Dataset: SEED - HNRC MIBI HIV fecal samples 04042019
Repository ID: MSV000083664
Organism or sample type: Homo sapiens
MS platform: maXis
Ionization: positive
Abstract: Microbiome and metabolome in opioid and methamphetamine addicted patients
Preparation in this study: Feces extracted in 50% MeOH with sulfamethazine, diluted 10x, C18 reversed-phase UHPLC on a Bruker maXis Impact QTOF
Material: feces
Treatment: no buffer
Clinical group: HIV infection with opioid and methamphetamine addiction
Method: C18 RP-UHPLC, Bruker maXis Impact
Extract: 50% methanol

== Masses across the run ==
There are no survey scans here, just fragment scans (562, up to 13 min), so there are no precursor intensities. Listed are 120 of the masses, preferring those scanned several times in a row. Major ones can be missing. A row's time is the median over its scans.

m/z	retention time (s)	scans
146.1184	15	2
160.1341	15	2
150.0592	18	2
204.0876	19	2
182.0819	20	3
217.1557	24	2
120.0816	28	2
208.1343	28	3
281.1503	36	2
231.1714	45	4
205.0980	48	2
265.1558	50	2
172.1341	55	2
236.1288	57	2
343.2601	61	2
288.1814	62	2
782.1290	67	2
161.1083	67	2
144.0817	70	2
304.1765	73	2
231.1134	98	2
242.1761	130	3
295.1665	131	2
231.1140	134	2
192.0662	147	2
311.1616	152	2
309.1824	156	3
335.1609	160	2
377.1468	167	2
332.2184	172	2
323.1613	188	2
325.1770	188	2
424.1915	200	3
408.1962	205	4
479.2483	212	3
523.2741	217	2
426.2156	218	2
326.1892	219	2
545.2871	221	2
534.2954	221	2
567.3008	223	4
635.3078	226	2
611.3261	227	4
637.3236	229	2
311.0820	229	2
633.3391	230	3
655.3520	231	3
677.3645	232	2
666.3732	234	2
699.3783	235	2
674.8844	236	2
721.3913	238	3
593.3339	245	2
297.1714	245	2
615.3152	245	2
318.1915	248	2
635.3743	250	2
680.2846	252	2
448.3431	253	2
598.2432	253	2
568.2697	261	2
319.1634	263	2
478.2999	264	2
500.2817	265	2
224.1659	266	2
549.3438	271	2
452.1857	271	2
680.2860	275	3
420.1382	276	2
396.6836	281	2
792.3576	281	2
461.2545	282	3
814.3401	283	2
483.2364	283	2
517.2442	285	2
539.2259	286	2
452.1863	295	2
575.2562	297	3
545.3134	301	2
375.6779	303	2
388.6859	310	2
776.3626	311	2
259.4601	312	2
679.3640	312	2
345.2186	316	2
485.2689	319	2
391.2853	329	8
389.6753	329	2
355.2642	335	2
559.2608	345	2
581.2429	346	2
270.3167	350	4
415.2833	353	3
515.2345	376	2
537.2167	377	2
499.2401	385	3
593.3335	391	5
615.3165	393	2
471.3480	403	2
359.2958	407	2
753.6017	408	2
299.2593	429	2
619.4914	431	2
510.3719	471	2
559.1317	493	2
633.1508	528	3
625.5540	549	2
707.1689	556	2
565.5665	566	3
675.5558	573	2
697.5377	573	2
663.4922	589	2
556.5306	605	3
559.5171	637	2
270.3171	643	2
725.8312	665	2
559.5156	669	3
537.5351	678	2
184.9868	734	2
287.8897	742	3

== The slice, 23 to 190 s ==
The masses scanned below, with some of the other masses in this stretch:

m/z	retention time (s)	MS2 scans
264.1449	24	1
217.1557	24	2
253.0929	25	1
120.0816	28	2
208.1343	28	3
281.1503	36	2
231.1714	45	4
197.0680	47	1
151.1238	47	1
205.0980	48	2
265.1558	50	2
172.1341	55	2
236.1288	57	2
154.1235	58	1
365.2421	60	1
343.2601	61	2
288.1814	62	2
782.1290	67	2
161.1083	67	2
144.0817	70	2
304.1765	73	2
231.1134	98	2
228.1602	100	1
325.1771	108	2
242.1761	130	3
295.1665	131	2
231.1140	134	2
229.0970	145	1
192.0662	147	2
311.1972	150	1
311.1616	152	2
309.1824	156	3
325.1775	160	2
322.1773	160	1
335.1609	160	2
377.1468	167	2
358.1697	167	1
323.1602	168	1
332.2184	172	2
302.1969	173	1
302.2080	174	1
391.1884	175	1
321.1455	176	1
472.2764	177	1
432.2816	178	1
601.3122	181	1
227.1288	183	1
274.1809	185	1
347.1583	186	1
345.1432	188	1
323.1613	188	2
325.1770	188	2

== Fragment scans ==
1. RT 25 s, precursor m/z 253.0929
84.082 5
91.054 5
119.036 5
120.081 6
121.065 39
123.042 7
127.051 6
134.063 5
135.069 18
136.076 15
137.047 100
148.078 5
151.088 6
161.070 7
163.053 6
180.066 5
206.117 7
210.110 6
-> Low-mass fragments fit 127.051 C5H7N2O2+, 120.081 C8H10N+, 84.082 C5H10N+.

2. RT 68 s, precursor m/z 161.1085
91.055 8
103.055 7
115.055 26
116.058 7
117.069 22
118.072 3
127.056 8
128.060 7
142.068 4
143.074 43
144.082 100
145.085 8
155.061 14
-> [M+H]+ of C10H12N2, probably Tryptamine, NCCc1c[nH]c2ccccc12. Estimated probability 0.83.
Peaks:
  m/z 91.055 C7H7+
  m/z 103.055 C8H7+
  m/z 115.055 C9H7+
  m/z 143.074 C10H9N+•
  m/z 144.082 C10H10N+
Chance of each structure for C10H12N2 [M+H]+:
  Tryptamine, NCCc1c[nH]c2ccccc12, p=83%
  other, p=17%

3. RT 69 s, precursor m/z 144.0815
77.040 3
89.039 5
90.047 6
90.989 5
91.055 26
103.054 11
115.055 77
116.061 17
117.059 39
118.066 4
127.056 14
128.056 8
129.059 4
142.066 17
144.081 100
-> Appears at about the same time as scan 2, and together they fit one molecule, C10H12N2, as [M+H]+ there and [M+H-NH3]+ here. That would make the ion C10H10N+.
Peaks:
  m/z 77.040 C6H5+
  m/z 89.039 C7H5+
  m/z 91.055 C7H7+
  m/z 103.054 C8H7+
  m/z 115.055 C9H7+
  m/z 117.059 C8H7N+•
  m/z 144.081 precursor

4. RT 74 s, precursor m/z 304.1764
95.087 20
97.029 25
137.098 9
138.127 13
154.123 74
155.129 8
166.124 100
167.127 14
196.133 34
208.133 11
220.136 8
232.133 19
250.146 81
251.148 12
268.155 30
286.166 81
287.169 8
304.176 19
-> Likely formula C14H25NO6 ([M+H]+, ion C14H26NO6+). Estimated probability 0.98.
Peaks:
  m/z 95.087 C7H11+
  m/z 97.029 C5H5O2+
  m/z 154.123 C9H16NO+
  m/z 166.124 C10H16NO+
  m/z 196.133 C11H18NO2+
  m/z 208.133 C12H18NO2+
  m/z 220.136 C13H18NO2+
  m/z 250.146 C14H20NO3+
  m/z 268.155 C14H22NO4+
  m/z 286.166 C14H24NO5+
  m/z 304.176 precursor
Chance of each structure for C14H25NO6 [M+H]+:
  O=C(O)CC1(CNCC2(O)OCC(O)C2O)CCCCC1 (in silico), p=14%
  CC(C)CC1CC(=O)N(CC2(O)OCC(O)C(O)C2O)C1, p=3%
  other, p=83%

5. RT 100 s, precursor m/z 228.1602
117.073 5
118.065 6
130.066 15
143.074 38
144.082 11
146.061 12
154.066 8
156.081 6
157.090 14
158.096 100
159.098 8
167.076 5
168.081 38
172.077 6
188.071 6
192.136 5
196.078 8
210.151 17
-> Best ion formula, uncertain: C12H22NO3+. Estimated probability 0.73.
Peaks:
  m/z 130.066 C9H8N+
  m/z 144.082 C10H10N+
  m/z 158.096 C11H12N+
  m/z 210.151 C12H20NO2+

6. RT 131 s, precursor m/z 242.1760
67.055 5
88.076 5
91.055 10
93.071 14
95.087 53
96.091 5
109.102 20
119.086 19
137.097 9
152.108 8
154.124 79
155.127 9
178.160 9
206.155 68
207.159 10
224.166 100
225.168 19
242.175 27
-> Likely formula C13H23NO3 ([M+H]+, ion C13H24NO3+). Estimated probability 0.83.
Peaks:
  m/z 67.055 C5H7+
  m/z 88.076 C4H10NO+
  m/z 91.055 C7H7+
  m/z 93.071 C7H9+
  m/z 95.087 C7H11+
  m/z 109.102 C8H13+
  m/z 119.086 C9H11+
  m/z 137.097 C9H13O+
  m/z 152.108 C9H14NO+
  m/z 154.124 C9H16NO+
  m/z 178.160 C12H20N+
  m/z 206.155 C13H20NO+
  m/z 224.166 C13H22NO2+
  m/z 242.175 precursor

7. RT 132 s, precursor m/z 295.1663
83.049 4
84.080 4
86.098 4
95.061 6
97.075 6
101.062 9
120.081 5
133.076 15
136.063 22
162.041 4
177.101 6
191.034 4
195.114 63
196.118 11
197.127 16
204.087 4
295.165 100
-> Best ion formula, uncertain: C15H23N2O4+. Estimated probability 0.80.
Peaks:
  m/z 83.049 C5H7O+
  m/z 86.098 C5H12N+
  m/z 95.061 C5H7N2+
  m/z 120.081 C8H10N+
  m/z 133.076 C8H9N2+
  m/z 136.063 C7H8N2O+•
  m/z 195.114 C10H15N2O2+
  m/z 295.165 precursor

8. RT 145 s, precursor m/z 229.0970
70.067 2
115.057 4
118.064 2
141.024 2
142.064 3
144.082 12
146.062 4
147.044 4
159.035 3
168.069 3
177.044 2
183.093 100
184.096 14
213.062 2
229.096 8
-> Best ion formula, uncertain: C13H13N2O2+. Estimated probability 0.76.
Peaks:
  m/z 144.082 C10H10N+
  m/z 146.062 C9H8NO+
  m/z 183.093 C12H11N2+
  m/z 229.096 precursor
Chance of each structure for C13H12N2O2 [M+H]+:
  CC1=NC(C(=O)O)Cc2c1[nH]c1ccccc21, p=32%
  other, p=68%

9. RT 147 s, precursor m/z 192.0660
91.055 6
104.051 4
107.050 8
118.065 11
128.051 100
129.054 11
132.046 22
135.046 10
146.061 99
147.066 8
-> C10H9NO3, seen as [M+H]+. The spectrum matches (2-oxo-2,3-dihydro-1H-indol-3-yl)acetic acid, O=C(O)CC1C(O)=Nc2ccccc21 (MSI level 2).
Peaks:
  m/z 91.055 C7H7+ benzyl/tropylium
  m/z 104.051 C7H6N+
  m/z 118.065 C8H8N+
  m/z 128.051 C9H6N+
  m/z 132.046 C8H6NO+
  m/z 146.061 C9H8NO+

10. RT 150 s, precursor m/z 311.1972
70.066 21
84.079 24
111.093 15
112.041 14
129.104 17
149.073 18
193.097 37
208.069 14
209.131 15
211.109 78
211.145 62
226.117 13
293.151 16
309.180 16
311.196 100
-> Low-mass fragments fit 112.041 C5H6NO2+, 111.093 C6H11N2+, 70.066 C4H8N+. Possible markers: 70.066 (proline immonium).

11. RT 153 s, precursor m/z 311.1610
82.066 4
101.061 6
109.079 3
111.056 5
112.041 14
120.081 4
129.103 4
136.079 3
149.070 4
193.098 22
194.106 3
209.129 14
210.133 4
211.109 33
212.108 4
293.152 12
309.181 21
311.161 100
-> Best ion formula, uncertain: C15H23N2O5+. Estimated probability 0.59.
Peaks:
  m/z 82.066 C5H8N+
  m/z 101.061 C5H9O2+
  m/z 111.056 C5H7N2O+
  m/z 120.081 C8H10N+
  m/z 129.103 C6H13N2O+
  m/z 193.098 C10H13N2O2+
  m/z 209.129 C11H17N2O2+
  m/z 211.109 C10H15N2O3+
  m/z 212.108 C14H14NO+
  m/z 293.152 C15H21N2O4+
  m/z 311.161 precursor

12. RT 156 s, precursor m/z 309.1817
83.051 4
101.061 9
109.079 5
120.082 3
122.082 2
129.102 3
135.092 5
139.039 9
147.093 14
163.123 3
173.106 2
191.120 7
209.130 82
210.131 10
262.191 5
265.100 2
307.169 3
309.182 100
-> Best ion formula, uncertain: C16H25N2O4+. Estimated probability 0.64.
Peaks:
  m/z 101.061 C5H9O2+
  m/z 135.092 C8H11N2+
  m/z 139.039 C7H7O3+
  m/z 147.093 C9H11N2+
  m/z 163.123 C10H15N2+
  m/z 191.120 C11H15N2O+
  m/z 209.130 C11H17N2O2+
  m/z 309.182 precursor

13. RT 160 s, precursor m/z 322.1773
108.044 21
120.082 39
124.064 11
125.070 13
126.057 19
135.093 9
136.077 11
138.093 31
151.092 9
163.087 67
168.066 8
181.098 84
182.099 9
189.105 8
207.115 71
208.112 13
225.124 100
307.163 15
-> Best ion formula, uncertain: C16H24N3O4+. Estimated probability 0.77.
Peaks:
  m/z 120.082 C8H10N+
  m/z 124.064 C6H8N2O+•
  m/z 135.093 C8H11N2+
  m/z 136.077 C8H10NO+
  m/z 138.093 C8H12NO+
  m/z 163.087 C9H11N2O+
  m/z 168.066 C8H10NO3+
  m/z 181.098 C9H13N2O2+
  m/z 208.112 C12H16O3+•
  m/z 225.124 C11H17N2O3+

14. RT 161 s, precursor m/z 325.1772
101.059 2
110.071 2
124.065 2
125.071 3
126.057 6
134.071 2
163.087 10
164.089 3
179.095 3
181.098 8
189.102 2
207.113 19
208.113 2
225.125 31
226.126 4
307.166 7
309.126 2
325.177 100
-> Likely formula C16H24N2O5 ([M+H]+, ion C16H25N2O5+). A better scan would help confirm this. Estimated probability 0.72.
Peaks:
  m/z 125.071 C6H9N2O+
  m/z 126.057 C6H8NO2+
  m/z 163.087 C9H11N2O+
  m/z 179.095 C10H13NO2+•
  m/z 181.098 C9H13N2O2+
  m/z 207.113 C11H15N2O2+
  m/z 208.113 C15H14N+
  m/z 225.125 C11H17N2O3+
  m/z 307.166 C16H23N2O4+
  m/z 325.177 precursor

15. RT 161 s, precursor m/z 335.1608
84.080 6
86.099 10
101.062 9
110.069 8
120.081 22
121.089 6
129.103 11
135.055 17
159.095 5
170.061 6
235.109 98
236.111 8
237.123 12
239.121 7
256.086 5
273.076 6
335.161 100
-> Likely formula C17H22N2O5 ([M+H]+, ion C17H23N2O5+). A better scan would help confirm this. Estimated probability 0.73.
Peaks:
  m/z 84.080 C5H10N+
  m/z 120.081 C8H10N+
  m/z 129.103 C6H13N2O+
  m/z 135.055 C7H7N2O+
  m/z 170.061 C11H8NO+
  m/z 235.109 C12H15N2O3+
  m/z 239.121 C15H15N2O+
  m/z 335.161 precursor

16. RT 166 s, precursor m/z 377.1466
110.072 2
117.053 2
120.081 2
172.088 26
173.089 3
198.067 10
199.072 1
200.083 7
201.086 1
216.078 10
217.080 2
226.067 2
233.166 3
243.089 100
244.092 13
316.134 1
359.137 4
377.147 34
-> Formula C17H20N4O6, ion [M+H]+. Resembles Riboflavin (Cc1cc2nc3c(=O)[nH]c(=O)nc-3n(CC(O)C(O)C(O)CO)c2cc1C) but not peak for peak; possibly an isomer.
Peaks:
  m/z 172.088 C10H10N3+
  m/z 198.067 C11H8N3O+
  m/z 200.083 C11H10N3O+
  m/z 359.137 C17H19N4O5+
  m/z 377.147 precursor

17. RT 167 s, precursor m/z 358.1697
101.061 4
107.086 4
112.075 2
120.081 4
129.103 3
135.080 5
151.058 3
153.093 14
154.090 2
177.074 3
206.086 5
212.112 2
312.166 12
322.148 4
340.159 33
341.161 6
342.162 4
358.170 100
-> Best ion formula, uncertain: C17H28NO5S+. Estimated probability 0.59.
Peaks:
  m/z 101.061 C5H9O2+
  m/z 107.086 C8H11+
  m/z 120.081 C8H10N+
  m/z 135.080 C9H11O+
  m/z 151.058 C9H11S+
  m/z 153.093 C9H13O2+
  m/z 177.074 C11H13S+
  m/z 206.086 C8H16NO3S+
  m/z 212.112 C11H18NOS+
  m/z 312.166 C16H26NO3S+
  m/z 322.148 C17H24NO3S+
  m/z 340.159 C17H26NO4S+
  m/z 358.170 precursor

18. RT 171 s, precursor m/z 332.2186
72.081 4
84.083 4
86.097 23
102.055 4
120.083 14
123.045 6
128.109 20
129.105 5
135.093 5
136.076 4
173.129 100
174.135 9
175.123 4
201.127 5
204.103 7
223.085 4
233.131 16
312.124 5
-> Likely formula C15H29N3O5 ([M+H]+, ion C15H30N3O5+). Estimated probability 0.94.
Peaks:
  m/z 86.097 C5H12N+
  m/z 123.045 C7H7O2+
  m/z 173.129 C8H17N2O2+
  m/z 204.103 C12H14NO2+
  m/z 233.131 C13H17N2O2+

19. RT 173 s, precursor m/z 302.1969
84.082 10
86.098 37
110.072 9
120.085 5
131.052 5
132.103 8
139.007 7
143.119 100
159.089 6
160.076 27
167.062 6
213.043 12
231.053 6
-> Best ion formula, uncertain: C15H28NO5+. The call may need more than this one scan. Some main peaks are unassigned, so the spectrum may be mixed.

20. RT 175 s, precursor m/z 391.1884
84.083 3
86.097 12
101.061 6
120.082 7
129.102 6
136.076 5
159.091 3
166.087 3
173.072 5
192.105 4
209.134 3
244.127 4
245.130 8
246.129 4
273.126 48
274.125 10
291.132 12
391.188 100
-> Losses from the precursor: C6H10O4 to 245.130. Low-mass fragments fit 120.082 C8H10N+, 86.097 C5H12N+. Possible markers: 86.097 (leucine or isoleucine immonium).

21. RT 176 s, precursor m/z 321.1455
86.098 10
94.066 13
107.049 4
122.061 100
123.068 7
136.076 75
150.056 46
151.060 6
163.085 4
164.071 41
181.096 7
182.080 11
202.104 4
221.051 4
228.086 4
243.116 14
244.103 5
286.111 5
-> Best ion formula, uncertain: C16H21N2O5+. The call may need more than this one scan. Estimated probability 0.68.
Peaks:
  m/z 86.098 C5H12N+
  m/z 94.066 C6H8N+
  m/z 122.061 C7H8NO+
  m/z 136.076 C8H10NO+
  m/z 150.056 C8H8NO2+
  m/z 164.071 C9H10NO2+

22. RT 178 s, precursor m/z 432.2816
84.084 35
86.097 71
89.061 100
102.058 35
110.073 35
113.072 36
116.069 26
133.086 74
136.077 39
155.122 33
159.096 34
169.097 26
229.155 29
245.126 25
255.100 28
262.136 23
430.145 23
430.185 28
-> Best ion formula, uncertain: C18H42NO10+. A better scan would help confirm this. Some main peaks are unassigned, so the spectrum may be mixed.

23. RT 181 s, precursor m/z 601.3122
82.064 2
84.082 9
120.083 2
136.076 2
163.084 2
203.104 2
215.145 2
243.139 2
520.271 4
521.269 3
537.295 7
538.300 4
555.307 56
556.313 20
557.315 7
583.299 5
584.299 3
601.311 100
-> Losses from the precursor: CH2O2 to 555.307, CH2O2 + H2O to 537.295. Low-mass fragments fit 84.082 C5H10N+. Possible markers: 84.082 (lysine or pipecolate immonium). Ranked ion formulas (unconfirmed): C30H46N2NaO9+, score 0.21.

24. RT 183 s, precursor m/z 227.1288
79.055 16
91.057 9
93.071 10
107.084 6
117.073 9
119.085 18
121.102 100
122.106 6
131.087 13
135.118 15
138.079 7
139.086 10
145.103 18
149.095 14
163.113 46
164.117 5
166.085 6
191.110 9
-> Likely formula C12H18O4 ([M+H]+, ion C12H19O4+). A better scan would help confirm this. Estimated probability 0.87.
Peaks:
  m/z 79.055 C6H7+
  m/z 93.071 C7H9+
  m/z 121.102 C9H13+
  m/z 131.087 C10H11+
  m/z 135.118 C10H15+
  m/z 145.103 C11H13+
  m/z 163.113 C11H15O+
Chance of each structure for C12H18O4 [M+H]+:
  12-hydroxyjasmonic acid, O=C(O)CC1CCC(=O)C1CC=CCCO, p=15%
  5-[4-(5-oxooxolan-2-yl)butyl]oxolan-2-one, O=C1CCC(CCCCC2CCC(=O)O2)O1, p=9%
  3-(2-oxo-1-oxaspiro[4.5]decan-4-yl)propanoic acid, O=C(O)CCC1CC(=O)OC12CCCCC2, p=3%
  other, p=73%

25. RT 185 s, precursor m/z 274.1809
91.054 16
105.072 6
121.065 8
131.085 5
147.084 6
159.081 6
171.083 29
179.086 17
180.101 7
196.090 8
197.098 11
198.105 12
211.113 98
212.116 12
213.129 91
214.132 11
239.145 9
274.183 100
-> Composition C17H24NO2+; not identified further. Estimated probability 0.95.
Peaks:
  m/z 91.054 C7H7+
  m/z 121.065 C8H9O+
  m/z 159.081 C11H11O+
  m/z 179.086 C14H11+
  m/z 197.098 C14H13O+
  m/z 198.105 C14H14O+•
  m/z 211.113 C15H15O+
  m/z 213.129 C15H17O+
  m/z 239.145 C17H19O+
  m/z 274.183 precursor

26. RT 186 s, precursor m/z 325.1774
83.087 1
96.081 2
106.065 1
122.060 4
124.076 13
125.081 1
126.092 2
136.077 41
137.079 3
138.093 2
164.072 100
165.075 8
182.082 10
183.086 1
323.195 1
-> Best ion formula, uncertain: C19H26NaO3+. This ion alone may not settle the call. Some main peaks are unassigned, so the spectrum may be mixed.

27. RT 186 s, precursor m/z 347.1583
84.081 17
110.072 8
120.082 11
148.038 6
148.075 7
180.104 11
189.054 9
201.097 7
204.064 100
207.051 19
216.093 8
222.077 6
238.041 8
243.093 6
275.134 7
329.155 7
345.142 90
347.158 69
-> Low-mass fragments fit 120.082 C8H10N+, 84.081 C5H10N+. Possible markers: 84.081 (lysine or pipecolate immonium).

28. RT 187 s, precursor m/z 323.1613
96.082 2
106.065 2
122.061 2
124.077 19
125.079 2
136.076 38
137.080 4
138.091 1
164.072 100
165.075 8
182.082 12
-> Best ion formula, uncertain: C16H23N2O5+. Estimated probability 0.51.
Peaks:
  m/z 124.077 C7H10NO+
  m/z 136.076 C8H10NO+
  m/z 164.072 C9H10NO2+
  m/z 182.082 C9H12NO3+

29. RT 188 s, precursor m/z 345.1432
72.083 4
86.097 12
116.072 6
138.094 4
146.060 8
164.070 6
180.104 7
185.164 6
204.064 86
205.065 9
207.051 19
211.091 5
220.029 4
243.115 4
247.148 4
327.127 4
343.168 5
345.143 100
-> Low-mass fragments fit 116.072 C5H10NO2+, 86.097 C5H12N+.

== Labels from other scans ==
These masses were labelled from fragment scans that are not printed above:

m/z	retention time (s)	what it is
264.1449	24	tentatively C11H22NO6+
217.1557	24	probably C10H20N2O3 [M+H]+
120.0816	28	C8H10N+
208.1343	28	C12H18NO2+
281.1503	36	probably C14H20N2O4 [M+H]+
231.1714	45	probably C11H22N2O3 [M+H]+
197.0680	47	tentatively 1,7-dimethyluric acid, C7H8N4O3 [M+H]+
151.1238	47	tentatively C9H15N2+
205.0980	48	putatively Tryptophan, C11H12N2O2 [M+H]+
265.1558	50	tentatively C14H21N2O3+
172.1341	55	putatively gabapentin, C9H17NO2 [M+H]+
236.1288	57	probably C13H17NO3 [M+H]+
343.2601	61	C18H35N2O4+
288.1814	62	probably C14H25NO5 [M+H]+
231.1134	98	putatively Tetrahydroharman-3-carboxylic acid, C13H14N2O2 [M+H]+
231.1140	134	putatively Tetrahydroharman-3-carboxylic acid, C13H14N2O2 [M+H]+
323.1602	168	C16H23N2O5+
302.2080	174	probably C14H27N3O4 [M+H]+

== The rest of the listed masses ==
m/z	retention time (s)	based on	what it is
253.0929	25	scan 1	not assigned
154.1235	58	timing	probably [M+H-H2O]+ of the molecule that gives 172.1341 (putatively gabapentin)
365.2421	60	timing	probably [2M+Na]+ of the molecule that gives 172.1341 (putatively gabapentin)
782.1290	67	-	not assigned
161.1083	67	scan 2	likely Tryptamine, C10H12N2 [M+H]+
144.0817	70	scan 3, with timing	probably [M+H-NH3]+ of the molecule that gives 161.1083 (likely Tryptamine)
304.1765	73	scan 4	probably C14H25NO6 [M+H]+
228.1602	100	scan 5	tentatively C12H22NO3+
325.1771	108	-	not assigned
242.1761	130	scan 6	probably C13H23NO3 [M+H]+
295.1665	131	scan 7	tentatively C15H23N2O4+
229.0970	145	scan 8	tentatively C13H13N2O2+
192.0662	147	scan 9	putatively (2-oxo-2,3-dihydro-1H-indol-3-yl)acetic acid, C10H9NO3 [M+H]+
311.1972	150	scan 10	not assigned
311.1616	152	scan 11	tentatively C15H23N2O5+
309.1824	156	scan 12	tentatively C16H25N2O4+
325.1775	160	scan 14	probably C16H24N2O5 [M+H]+
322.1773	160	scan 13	tentatively C16H24N3O4+
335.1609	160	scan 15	probably C17H22N2O5 [M+H]+
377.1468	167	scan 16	tentatively Riboflavin or an isomer, C17H20N4O6 [M+H]+
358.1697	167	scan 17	tentatively C17H28NO5S+
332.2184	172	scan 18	probably C15H29N3O5 [M+H]+
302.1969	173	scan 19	tentatively C15H28NO5+ (the spectrum may be mixed)
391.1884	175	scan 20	not assigned
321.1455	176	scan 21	tentatively C16H21N2O5+
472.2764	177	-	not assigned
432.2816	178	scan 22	tentatively C18H42NO10+ (the spectrum may be mixed)
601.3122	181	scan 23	not assigned
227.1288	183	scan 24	probably C12H18O4 [M+H]+
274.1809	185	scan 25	C17H24NO2+
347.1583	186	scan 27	not assigned
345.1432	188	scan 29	not assigned
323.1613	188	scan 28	tentatively C16H23N2O5+
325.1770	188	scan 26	tentatively C19H26NaO3+ (the spectrum may be mixed)

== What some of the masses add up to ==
- At 55 s, 3 masses probably come from one molecule, putatively gabapentin (C9H17NO2): 172.1341 [M+H]+, 154.1235 [M+H-H2O]+ and 365.2421 [2M+Na]+.
- At 67 s, 2 masses probably come from one molecule, likely Tryptamine (C10H12N2): 161.1083 [M+H]+ and 144.0817 [M+H-NH3]+.